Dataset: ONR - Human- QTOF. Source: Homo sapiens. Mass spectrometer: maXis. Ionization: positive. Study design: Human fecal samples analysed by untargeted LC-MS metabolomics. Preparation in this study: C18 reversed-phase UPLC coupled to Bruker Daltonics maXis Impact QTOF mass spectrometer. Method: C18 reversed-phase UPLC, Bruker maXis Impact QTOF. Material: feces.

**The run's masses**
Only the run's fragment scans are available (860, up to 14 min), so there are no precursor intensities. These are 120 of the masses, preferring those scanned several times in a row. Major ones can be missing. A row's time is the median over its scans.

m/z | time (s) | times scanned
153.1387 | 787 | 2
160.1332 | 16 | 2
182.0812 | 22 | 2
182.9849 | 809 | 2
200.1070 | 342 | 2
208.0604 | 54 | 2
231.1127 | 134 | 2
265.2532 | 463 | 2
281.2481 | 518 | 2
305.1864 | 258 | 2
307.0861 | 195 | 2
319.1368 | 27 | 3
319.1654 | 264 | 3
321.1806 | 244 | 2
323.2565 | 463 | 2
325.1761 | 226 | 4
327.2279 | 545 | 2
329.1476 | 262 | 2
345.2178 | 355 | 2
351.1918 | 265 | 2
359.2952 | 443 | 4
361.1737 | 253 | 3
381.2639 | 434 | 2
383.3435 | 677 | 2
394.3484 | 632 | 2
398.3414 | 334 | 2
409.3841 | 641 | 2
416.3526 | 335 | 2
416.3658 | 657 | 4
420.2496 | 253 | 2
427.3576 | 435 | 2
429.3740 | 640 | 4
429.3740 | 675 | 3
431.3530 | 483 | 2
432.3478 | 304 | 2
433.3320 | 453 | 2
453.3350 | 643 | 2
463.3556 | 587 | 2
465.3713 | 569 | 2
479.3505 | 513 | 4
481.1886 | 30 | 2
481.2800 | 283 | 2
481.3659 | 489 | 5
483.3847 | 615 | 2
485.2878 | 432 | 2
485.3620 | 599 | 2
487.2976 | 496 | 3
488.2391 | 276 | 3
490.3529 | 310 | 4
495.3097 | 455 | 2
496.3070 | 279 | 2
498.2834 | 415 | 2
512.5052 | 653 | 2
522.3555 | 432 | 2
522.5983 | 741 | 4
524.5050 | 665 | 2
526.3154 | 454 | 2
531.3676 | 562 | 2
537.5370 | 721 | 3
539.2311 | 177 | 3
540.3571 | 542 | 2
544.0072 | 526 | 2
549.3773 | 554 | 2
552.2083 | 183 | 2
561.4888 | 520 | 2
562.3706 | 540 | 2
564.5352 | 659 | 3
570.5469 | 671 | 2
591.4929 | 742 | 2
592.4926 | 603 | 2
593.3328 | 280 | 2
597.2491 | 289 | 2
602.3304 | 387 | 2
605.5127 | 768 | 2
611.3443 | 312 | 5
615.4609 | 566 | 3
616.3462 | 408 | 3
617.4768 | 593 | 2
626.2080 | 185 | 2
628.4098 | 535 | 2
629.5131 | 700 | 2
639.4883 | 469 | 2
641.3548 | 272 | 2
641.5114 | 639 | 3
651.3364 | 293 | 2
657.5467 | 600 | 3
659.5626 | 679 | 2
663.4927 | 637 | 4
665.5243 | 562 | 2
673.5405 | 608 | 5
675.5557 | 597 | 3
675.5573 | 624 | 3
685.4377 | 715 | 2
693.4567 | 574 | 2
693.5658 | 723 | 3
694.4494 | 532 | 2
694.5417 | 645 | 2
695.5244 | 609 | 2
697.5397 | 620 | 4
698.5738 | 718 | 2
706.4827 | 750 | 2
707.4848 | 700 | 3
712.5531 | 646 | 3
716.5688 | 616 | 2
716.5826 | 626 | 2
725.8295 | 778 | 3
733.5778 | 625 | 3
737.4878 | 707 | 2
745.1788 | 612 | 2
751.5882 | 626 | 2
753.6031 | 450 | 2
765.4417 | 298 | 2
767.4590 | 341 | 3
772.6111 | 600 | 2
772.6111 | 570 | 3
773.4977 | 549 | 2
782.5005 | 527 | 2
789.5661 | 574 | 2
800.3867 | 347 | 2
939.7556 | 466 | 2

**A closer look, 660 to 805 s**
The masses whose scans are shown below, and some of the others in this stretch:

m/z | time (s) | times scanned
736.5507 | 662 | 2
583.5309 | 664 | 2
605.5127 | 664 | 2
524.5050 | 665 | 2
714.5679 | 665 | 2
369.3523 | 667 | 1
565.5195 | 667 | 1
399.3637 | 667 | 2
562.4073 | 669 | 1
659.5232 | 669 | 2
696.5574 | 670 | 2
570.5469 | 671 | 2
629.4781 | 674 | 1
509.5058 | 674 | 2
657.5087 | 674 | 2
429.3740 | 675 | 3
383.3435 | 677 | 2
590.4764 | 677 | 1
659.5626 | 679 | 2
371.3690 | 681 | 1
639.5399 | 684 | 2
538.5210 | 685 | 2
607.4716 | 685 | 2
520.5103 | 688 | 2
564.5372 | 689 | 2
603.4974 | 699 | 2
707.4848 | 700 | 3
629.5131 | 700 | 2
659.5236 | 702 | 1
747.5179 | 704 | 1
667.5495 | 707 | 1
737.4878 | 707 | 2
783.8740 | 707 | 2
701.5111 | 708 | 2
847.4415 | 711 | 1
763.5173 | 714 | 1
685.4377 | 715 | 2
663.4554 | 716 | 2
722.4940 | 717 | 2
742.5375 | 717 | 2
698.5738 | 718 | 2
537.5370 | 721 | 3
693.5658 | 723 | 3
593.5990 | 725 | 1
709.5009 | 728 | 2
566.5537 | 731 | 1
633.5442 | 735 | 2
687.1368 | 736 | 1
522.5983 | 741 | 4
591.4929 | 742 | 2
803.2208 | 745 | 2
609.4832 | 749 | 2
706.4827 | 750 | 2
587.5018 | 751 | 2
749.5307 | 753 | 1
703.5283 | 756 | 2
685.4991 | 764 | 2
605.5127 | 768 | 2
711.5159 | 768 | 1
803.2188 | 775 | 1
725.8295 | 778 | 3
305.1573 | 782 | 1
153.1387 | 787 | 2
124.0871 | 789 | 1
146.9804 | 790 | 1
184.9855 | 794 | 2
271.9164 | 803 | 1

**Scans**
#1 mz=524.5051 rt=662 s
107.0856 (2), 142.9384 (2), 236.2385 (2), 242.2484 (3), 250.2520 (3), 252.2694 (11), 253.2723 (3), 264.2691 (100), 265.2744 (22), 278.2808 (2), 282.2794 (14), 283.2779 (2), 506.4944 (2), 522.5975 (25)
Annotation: Level 3: Cer 18:1;O2/15:0 | C33H65NO3 | [M+H]+. Double-bond positions are not determined.
Peak assignments:
282.2794: C18H36NO+
264.2691: C18H34N+
252.2694: C17H34N+

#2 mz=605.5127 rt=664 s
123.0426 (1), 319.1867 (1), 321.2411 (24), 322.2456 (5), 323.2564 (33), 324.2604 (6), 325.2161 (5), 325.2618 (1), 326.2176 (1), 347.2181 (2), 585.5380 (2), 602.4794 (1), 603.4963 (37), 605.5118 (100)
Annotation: C36H70NaO5+; most likely C36H70O5 as [M+Na]+. No structure assigned. Another ion of the same compound would help confirm this.
Peak assignments:
605.5118: C36H70NaO5+ precursor
323.2564: C18H36NaO3+
321.2411: C18H34NaO3+

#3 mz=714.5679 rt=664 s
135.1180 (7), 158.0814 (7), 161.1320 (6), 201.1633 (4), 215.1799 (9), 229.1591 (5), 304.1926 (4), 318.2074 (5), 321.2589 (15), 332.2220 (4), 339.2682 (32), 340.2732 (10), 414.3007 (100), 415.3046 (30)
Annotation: C44H76NO6+; most likely C44H75NO6 as [M+H]+. No structure assigned. Class: Steroids and steroid derivatives.
Chance of each structure for C44H75NO6 [M+H]+:
CCCCCCCCC=CCCCCCCCC(=O)OC1CCC2(C)C(CCC3C2CC(O)C2(C)C(C(C)CCC(=O)NCC(=O)O)CCC32)C1 (in silico) 0.14
other 0.86
Peak assignments:
414.3007: C26H40NO3+
339.2682: C24H35O+
332.2220: C20H30NO3+
321.2589: C24H33+
318.2074: C19H28NO3+
304.1926: C18H26NO3+
229.1591: C16H21O+
215.1799: C16H23+
201.1633: C15H21+
161.1320: C12H17+
158.0814: C7H12NO3+

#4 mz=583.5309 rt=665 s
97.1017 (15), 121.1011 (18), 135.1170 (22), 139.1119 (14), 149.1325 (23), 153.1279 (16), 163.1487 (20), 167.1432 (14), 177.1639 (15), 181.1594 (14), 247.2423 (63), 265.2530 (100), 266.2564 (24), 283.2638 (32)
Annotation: Comes out with scan 2, and the two masses fit one molecule, C36H70O5, as [M+Na]+ there and [M+H]+ here. So this ion is probably C36H71O5+.
Chance of each structure for C36H70O5 [M+H]+:
12-(12-hydroxyoctadecanoyloxy)octadecanoic acid, CCCCCCC(O)CCCCCCCCCCC(=O)OC(CCCCCC)CCCCCCCCCCC(=O)O 0.13
12-(7-hydroxyoctadecanoyloxy)octadecanoic acid, CCCCCCCCCCCC(O)CCCCCC(=O)OC(CCCCCC)CCCCCCCCCCC(=O)O 0.06
other 0.81
Peak assignments:
283.2638: C18H35O2+
265.2530: C18H33O+
247.2423: C18H31+
181.1594: C12H21O+
177.1639: C13H21+
167.1432: C11H19O+
163.1487: C12H19+
153.1279: C10H17O+
149.1325: C11H17+
139.1119: C9H15O+
135.1170: C10H15+
121.1011: C9H13+
97.1017: C7H13+

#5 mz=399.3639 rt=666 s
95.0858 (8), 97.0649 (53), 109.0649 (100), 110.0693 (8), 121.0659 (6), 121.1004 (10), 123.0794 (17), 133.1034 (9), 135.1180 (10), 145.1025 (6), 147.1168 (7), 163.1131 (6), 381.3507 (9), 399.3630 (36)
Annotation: Tentatively campest-4-en-3-one, CC(C)C(C)CCC(C)C1CCC2C3CCC4=CC(=O)CCC4(C)C3CCC12C (C28H46O, [M+H]+). Class: Steroids and steroid derivatives.
Chance of each structure for C28H46O [M+H]+:
campest-4-en-3-one, CC(C)C(C)CCC(C)C1CCC2C3CCC4=CC(=O)CCC4(C)C3CCC12C 0.68
CCC(C)CCCC(C)C1CCC2C3CCC4=CC(=O)CCC4(C)C3CCC12C 0.03
other 0.29
Peak assignments:
399.3630: C28H47O+ precursor
381.3507: C28H45+ loss of H2O
147.1168: C11H15+
121.1004: C9H13+
121.0659: C8H9O+
109.0649: C7H9O+
97.0649: C6H9O+
95.0858: C7H11+

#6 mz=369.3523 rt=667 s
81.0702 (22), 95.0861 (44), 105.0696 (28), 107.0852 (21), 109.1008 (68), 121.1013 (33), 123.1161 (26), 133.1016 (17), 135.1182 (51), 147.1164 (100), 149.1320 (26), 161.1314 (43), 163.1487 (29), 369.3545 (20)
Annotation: [M+H-2H2O]+ of C27H48O2; a weak lead is 5-beta-cholestan-3-beta,6-beta-diol, CC(C)CCCC(C)C1CCC2C3CC(O)C4CC(O)CCC4(C)C3CCC12C or something close to it.
Peak assignments:
369.3545: C27H45+ precursor
163.1487: C12H19+
149.1320: C11H17+
147.1164: C11H15+
133.1016: C10H13+
123.1161: C9H15+
121.1013: C9H13+
109.1008: C8H13+
107.0852: C8H11+
105.0696: C8H9+
95.0861: C7H11+
81.0702: C6H9+

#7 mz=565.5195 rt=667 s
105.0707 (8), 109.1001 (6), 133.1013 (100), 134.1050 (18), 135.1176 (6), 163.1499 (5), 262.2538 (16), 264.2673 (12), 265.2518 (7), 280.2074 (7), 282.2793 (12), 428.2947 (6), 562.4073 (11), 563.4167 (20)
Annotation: Ion formula probably C36H69O4+.
Peak assignments:
265.2518: C18H33O+
135.1176: C10H15+
133.1013: C10H13+
105.0707: C8H9+

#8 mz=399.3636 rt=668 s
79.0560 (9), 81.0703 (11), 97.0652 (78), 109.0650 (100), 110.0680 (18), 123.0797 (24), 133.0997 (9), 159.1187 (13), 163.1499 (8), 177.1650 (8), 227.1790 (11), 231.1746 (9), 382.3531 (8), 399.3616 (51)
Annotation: Formula candidates: C28H47O+ 0.85. Under C28H47O+: assigned product ions: 231.1746 C16H23O+, 227.1790 C17H23+, 123.0797 C8H11O+, 109.0650 C7H9O+, 97.0652 C6H9O+, 81.0703 C6H9+.

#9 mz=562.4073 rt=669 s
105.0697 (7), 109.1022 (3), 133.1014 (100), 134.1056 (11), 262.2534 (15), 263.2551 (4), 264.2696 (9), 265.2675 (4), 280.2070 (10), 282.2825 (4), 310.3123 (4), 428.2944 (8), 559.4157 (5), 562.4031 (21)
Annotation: Fragments with one fitting formula: 133.1014 C10H13+, 105.0697 C8H9+.

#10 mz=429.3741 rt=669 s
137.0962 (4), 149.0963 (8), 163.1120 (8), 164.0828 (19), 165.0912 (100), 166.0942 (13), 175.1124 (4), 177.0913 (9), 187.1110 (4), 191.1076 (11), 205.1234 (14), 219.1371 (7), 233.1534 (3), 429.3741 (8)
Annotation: C29H49O2+; most likely C29H48O2 as [M+H]+. No structure assigned.
Peak assignments:
429.3741: C29H49O2+ precursor
219.1371: C14H19O2+
205.1234: C13H17O2+
191.1076: C12H15O2+
177.0913: C11H13O2+
165.0912: C10H13O2+
164.0828: C10H12O2+•
163.1120: C11H15O+
149.0963: C10H13O+

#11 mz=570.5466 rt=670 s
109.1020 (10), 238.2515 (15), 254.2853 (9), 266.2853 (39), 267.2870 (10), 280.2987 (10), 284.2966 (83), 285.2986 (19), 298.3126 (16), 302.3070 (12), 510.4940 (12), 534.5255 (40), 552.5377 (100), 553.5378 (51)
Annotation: Mass differences fit H2O to 552.5377, 2 H2O to 534.5255. Fragments with one fitting formula: 109.1020 C8H13+.

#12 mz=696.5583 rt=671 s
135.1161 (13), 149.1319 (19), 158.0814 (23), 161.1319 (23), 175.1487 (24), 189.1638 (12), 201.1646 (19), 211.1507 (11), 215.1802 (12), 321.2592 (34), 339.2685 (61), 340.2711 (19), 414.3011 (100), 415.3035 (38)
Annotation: Ion formula probably C44H74NO5+.
Peak assignments:
414.3011: C26H40NO3+
339.2685: C24H35O+
321.2592: C24H33+
215.1802: C16H23+
201.1646: C15H21+
189.1638: C14H21+
175.1487: C13H19+
161.1319: C12H17+
158.0814: C7H12NO3+
149.1319: C11H17+
135.1161: C10H15+

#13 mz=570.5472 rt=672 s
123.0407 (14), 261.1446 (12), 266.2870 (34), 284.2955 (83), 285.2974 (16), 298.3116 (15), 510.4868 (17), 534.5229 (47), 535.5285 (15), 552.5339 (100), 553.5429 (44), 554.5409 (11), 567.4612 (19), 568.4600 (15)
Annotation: Formula candidates: C35H72NO4+ 0.96. Top candidate: [M+H]+ of C35H71NO4. Under C35H72NO4+: assigned ions: 552.5339 C35H70NO3+, 534.5229 C35H68NO2+, 510.4868 C32H64NO3+, 298.3116 C19H40NO+, 284.2955 C18H38NO+.

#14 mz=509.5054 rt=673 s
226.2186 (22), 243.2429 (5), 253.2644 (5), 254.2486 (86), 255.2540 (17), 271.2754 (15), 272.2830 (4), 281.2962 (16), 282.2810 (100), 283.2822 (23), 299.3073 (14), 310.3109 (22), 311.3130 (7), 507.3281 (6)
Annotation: Composition C32H65N2O2+; not identified further. This scan alone may not settle the call.

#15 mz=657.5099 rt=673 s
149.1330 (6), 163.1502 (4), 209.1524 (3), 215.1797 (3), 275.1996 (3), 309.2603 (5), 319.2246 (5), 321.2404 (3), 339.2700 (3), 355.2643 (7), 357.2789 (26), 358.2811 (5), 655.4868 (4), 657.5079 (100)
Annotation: Fragments with one fitting formula: 149.1330 C11H17+.

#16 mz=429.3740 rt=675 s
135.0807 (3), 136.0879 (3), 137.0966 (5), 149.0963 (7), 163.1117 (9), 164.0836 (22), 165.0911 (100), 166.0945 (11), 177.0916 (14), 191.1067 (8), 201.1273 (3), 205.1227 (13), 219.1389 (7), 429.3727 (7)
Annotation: C29H49O2+; most likely C29H48O2 as [M+H]+. No structure assigned.
Peak assignments:
429.3727: C29H49O2+ precursor
219.1389: C14H19O2+
205.1227: C13H17O2+
191.1067: C12H15O2+
177.0916: C11H13O2+
165.0911: C10H13O2+
164.0836: C10H12O2+•
163.1117: C11H15O+
149.0963: C10H13O+
137.0966: C9H13O+

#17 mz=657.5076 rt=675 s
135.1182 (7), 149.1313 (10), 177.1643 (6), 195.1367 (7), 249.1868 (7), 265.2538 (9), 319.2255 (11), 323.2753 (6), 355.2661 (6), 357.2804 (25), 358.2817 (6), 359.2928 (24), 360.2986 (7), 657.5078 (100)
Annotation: Ion formula probably C39H70NaO6+.
Peak assignments:
657.5078: C39H70NaO6+ precursor
359.2928: C22H40NaO2+
357.2804: C24H37O2+
323.2753: C24H35+
319.2255: C18H32NaO3+
265.2538: C18H33O+
195.1367: C10H20NaO2+
177.1643: C13H21+

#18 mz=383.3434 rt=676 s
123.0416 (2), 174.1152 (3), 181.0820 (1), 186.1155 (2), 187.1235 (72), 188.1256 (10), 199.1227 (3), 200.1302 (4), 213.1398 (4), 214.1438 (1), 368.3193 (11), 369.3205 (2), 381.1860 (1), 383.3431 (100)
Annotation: Ion formula probably C26H43N2+.
Peak assignments:
383.3431: C26H43N2+ precursor
368.3193: C25H40N2+•
213.1398: C14H17N2+ loss of C12H26
199.1227: C13H15N2+ loss of C13H28
187.1235: C12H15N2+ loss of C14H28

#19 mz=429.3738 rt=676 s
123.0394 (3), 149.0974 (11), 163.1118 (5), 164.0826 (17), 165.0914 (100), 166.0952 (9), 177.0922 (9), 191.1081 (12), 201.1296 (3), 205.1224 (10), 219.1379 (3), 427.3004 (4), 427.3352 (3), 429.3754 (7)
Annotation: Ion formula probably C29H49O2+. Another ion of the same compound would help confirm this.
Peak assignments:
429.3754: C29H49O2+ precursor
205.1224: C13H17O2+
177.0922: C11H13O2+
165.0914: C10H13O2+
164.0826: C10H12O2+•
163.1118: C11H15O+

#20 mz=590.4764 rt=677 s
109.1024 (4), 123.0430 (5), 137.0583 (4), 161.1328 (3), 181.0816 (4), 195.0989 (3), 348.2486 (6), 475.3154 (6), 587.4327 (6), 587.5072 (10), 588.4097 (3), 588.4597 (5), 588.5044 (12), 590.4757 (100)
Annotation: Composition C34H65NNaO5+; not identified further. Another ion of the same compound would help confirm this.

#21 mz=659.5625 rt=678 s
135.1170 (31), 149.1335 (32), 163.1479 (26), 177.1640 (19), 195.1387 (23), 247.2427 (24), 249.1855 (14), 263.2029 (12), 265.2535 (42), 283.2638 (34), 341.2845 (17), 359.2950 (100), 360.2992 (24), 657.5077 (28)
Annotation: C42H75O5+; most likely C42H74O5 as [M+H]+. No structure assigned.
Peak assignments:
359.2950: C24H39O2+
341.2845: C24H37O+
283.2638: C18H35O2+
265.2535: C18H33O+
249.1855: C16H25O2+
247.2427: C18H31+
195.1387: C12H19O2+
177.1640: C13H21+
163.1479: C12H19+
149.1335: C11H17+
135.1170: C10H15+

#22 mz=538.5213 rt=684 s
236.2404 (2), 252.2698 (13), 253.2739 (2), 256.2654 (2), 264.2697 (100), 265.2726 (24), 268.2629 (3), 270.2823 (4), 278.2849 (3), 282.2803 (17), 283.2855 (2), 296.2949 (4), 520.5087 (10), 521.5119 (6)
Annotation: The fragments point to ceramide: Cer 18:1;O2/16:0, C34H67NO3, [M+H]+. Double-bond positions are not determined.
Peak assignments:
520.5087: C34H66NO2+ loss of H2O
282.2803: C18H36NO+
264.2697: C18H34N+
252.2698: C17H34N+

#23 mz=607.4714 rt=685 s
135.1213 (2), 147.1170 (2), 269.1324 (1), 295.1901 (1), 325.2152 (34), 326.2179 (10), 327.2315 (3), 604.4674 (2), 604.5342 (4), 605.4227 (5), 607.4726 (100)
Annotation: Composition C38H64NaO4+; not identified further.
Peak assignments:
607.4726: C38H64NaO4+ precursor
327.2315: C22H31O2+
147.1170: C11H15+

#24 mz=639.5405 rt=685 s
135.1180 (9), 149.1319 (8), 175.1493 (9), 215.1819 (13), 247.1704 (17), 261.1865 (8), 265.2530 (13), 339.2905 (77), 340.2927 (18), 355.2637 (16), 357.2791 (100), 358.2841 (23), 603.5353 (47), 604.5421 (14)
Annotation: Fragments with one fitting formula: 149.1319 C11H17+.

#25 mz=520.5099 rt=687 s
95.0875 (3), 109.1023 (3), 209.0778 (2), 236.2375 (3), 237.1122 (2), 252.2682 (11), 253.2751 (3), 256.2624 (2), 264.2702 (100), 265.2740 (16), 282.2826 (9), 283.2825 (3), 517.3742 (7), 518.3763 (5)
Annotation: Appears at about the same time as scan 22, and together they fit one molecule, C34H67NO3, as [M+H]+ there and [M+H-H2O]+ here. Level 3: Cer 18:1;O2/16:0 | C34H67NO3 | [M+H-H2O]+.
Peak assignments:
264.2702: C18H34N+
252.2682: C17H34N+

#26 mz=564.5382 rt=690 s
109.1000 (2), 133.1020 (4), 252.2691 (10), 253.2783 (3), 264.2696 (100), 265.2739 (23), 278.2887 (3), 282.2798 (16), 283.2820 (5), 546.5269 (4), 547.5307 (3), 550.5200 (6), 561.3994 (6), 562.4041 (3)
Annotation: Level 3: Cer 18:1;O2/18:1 | C36H69NO3 | [M+H]+.
Peak assignments:
550.5200: C35H68NO3+ loss of CH2
546.5269: C36H68NO2+ loss of H2O
282.2798: C18H36NO+
264.2696: C18H34N+
252.2691: C17H34N+
133.1020: C10H13+

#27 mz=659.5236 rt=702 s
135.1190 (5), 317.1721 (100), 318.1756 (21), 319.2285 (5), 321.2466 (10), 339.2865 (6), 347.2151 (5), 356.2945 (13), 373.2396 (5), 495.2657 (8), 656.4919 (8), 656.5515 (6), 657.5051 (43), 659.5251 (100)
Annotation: Ion formula probably C39H72NaO6+. The call may need more than this one scan.
Peak assignments:
659.5251: C39H72NaO6+ precursor
339.2865: C19H40NaO3+
319.2285: C20H31O3+
317.1721: C17H26NaO4+

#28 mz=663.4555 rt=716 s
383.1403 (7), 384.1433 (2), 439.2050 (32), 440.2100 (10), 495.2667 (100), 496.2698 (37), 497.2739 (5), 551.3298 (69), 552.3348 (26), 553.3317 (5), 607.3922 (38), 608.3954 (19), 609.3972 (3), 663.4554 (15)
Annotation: Putatively Tris(2,4-di-tert-butylphenyl)phosphate (C42H63O4P, [M+H]+): CC(C)(C)c1ccc(OP(=O)(Oc2ccc(C(C)(C)C)cc2C(C)(C)C)Oc2ccc(C(C)(C)C)cc2C(C)(C)C)c(C(C)(C)C)c1.
Peak assignments:
663.4554: C42H64O4P+ precursor
607.3922: C38H56O4P+ loss of C4H8
551.3298: C34H48O4P+ loss of C8H16
495.2667: C30H40O4P+ loss of C12H24
439.2050: C26H32O4P+
383.1403: C22H24O4P+

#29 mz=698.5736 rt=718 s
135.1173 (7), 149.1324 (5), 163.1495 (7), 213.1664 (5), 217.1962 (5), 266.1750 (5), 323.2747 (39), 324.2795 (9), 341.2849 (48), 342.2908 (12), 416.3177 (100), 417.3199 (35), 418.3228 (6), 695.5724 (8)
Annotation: [M+H]+ of C44H75NO5; a weak lead is CCCCCCCCC=CCCCCCCCC(=O)OC1CCC2(C)C(CCC3C2CCC2(C)C(C(C)CCC(=O)NCC(=O)O)CCC32)C1 or something close to it. Class: Steroids and steroid derivatives.
Peak assignments:
416.3177: C26H42NO3+
341.2849: C24H37O+
323.2747: C24H35+
266.1750: C15H24NO3+
217.1962: C16H25+
149.1324: C11H17+
135.1173: C10H15+

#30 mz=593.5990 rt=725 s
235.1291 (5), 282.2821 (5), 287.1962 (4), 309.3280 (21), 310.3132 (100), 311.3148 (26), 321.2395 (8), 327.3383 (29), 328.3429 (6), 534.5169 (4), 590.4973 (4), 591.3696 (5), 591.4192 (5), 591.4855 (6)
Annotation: Ion formula probably C38H77N2O2+. The call may need more than this one scan.

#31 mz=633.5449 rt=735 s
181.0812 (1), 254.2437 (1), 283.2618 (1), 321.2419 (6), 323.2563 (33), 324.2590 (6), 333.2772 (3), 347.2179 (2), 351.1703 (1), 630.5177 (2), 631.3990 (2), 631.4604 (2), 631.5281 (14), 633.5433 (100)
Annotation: Ion formula probably C38H74NaO5+. Another ion of the same compound would help confirm this.
Peak assignments:
633.5433: C38H74NaO5+ precursor
333.2772: C20H38NaO2+
323.2563: C18H36NaO3+

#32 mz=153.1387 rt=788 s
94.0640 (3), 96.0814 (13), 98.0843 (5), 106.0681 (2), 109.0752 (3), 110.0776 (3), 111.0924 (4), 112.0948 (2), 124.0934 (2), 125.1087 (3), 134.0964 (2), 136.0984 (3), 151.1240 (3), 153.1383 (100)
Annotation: Composition C9H17N2+; not identified further. This scan alone may not settle the call.
Peak assignments:
153.1383: C9H17N2+ precursor
111.0924: C6H11N2+ loss of C3H6
109.0752: C6H9N2+ loss of C3H8
96.0814: C6H10N+ loss of C3H7N

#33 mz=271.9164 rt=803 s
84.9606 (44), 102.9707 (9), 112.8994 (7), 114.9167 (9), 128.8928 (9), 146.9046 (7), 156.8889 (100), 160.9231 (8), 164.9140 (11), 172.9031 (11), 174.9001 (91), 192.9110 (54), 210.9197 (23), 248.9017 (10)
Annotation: Likely inorganic or metal-containing ion.

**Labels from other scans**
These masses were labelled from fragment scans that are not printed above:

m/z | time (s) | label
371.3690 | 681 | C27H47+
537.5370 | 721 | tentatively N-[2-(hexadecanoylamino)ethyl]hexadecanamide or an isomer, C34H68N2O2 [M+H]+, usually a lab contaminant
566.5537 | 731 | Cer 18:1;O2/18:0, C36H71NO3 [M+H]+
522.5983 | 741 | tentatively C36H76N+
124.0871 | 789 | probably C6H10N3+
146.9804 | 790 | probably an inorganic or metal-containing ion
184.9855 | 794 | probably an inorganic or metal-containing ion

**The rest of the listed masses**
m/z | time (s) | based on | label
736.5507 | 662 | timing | probably [M+Na]+ of the molecule that gives 714.5679 (C44H75NO6)
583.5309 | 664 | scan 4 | probably C36H70O5 [M+H]+
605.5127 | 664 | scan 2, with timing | probably [M+Na]+ of the molecule that gives 583.5309 (C36H70O5)
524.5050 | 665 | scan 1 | Cer 18:1;O2/15:0, C33H65NO3 [M+H]+
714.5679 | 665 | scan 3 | probably C44H75NO6 [M+H]+
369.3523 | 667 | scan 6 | tentatively 5-beta-cholestan-3-beta,6-beta-diol or an isomer, C27H48O2 [M+H-2H2O]+
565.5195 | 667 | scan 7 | tentatively C36H69O4+
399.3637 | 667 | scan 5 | tentatively campest-4-en-3-one, C28H46O [M+H]+
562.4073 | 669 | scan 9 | not assigned
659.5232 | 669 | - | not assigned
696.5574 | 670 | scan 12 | tentatively C44H74NO5+
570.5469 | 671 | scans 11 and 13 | not assigned
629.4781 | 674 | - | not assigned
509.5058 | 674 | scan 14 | probably C32H65N2O2+
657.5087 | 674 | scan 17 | tentatively C39H70NaO6+
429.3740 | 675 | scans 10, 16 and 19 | probably C29H48O2 [M+H]+
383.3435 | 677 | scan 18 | tentatively C26H43N2+
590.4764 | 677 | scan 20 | probably C34H65NNaO5+
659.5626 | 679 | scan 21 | probably C42H74O5 [M+H]+
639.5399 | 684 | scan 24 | not assigned
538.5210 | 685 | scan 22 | Cer 18:1;O2/16:0, C34H67NO3 [M+H]+
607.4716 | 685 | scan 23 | C38H64NaO4+
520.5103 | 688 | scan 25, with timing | probably [M+H-H2O]+ of the molecule that gives 538.5210 (Cer 18:1;O2/16:0)
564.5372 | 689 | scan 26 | Cer 18:1;O2/18:1, C36H69NO3 [M+H]+
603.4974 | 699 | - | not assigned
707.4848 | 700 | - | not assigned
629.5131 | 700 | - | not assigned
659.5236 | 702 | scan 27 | tentatively C39H72NaO6+
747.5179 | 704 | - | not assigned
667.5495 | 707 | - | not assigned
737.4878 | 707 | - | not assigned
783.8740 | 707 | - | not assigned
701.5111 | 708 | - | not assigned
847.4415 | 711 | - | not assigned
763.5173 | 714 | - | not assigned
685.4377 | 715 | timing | probably [M+Na]+ of the molecule that gives 663.4554 (putatively Tris(2,4-di-tert-butylphenyl)phosphate), usually a lab contaminant
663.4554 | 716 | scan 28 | putatively Tris(2,4-di-tert-butylphenyl)phosphate, C42H63O4P [M+H]+, usually a lab contaminant
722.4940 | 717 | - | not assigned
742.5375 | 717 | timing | probably [M+2Na-H]+ of the molecule that gives 698.5738 (C44H75NO5)
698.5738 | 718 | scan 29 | tentatively CCCCCCCCC=CCCCCCCCC(=O)OC1CCC2(C)C(CCC3C2CCC2(C)C(C(C)CCC(=O)NCC(=O)O)CCC32)C1 or an isomer, C44H75NO5 [M+H]+
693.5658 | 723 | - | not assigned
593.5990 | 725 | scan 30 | tentatively C38H77N2O2+
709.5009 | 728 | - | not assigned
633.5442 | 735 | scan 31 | tentatively C38H74NaO5+
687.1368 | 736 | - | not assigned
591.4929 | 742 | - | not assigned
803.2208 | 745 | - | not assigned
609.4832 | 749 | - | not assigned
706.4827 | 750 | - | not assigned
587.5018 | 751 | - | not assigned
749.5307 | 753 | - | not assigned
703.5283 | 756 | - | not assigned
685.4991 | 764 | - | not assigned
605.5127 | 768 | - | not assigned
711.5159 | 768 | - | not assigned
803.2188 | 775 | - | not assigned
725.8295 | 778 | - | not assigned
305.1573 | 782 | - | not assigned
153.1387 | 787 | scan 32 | probably C9H17N2+
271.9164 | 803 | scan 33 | probably an inorganic or metal-containing ion

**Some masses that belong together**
- At 664 s, 2 masses probably come from one molecule, C36H70O5: 583.5309 [M+H]+ and 605.5127 [M+Na]+.
- At 665 s, 2 masses probably come from one molecule, C44H75NO6: 714.5679 [M+H]+ and 736.5507 [M+Na]+.
- At 685 s, 2 masses probably come from one molecule, Cer 18:1;O2/16:0 (C34H67NO3): 538.5210 [M+H]+ and 520.5103 [M+H-H2O]+.
- At 716 s, 2 masses probably come from one molecule, putatively Tris(2,4-di-tert-butylphenyl)phosphate (C42H63O4P), usually a lab contaminant: 663.4554 [M+H]+ and 685.4377 [M+Na]+.
- At 718 s, 2 masses probably come from one molecule, tentatively CCCCCCCCC=CCCCCCCCC(=O)OC1CCC2(C)C(CCC3C2CCC2(C)C(C(C)CCC(=O)NCC(=O)O)CCC32)C1 or an isomer (C44H75NO5): 698.5738 [M+H]+ and 742.5375 [M+2Na-H]+.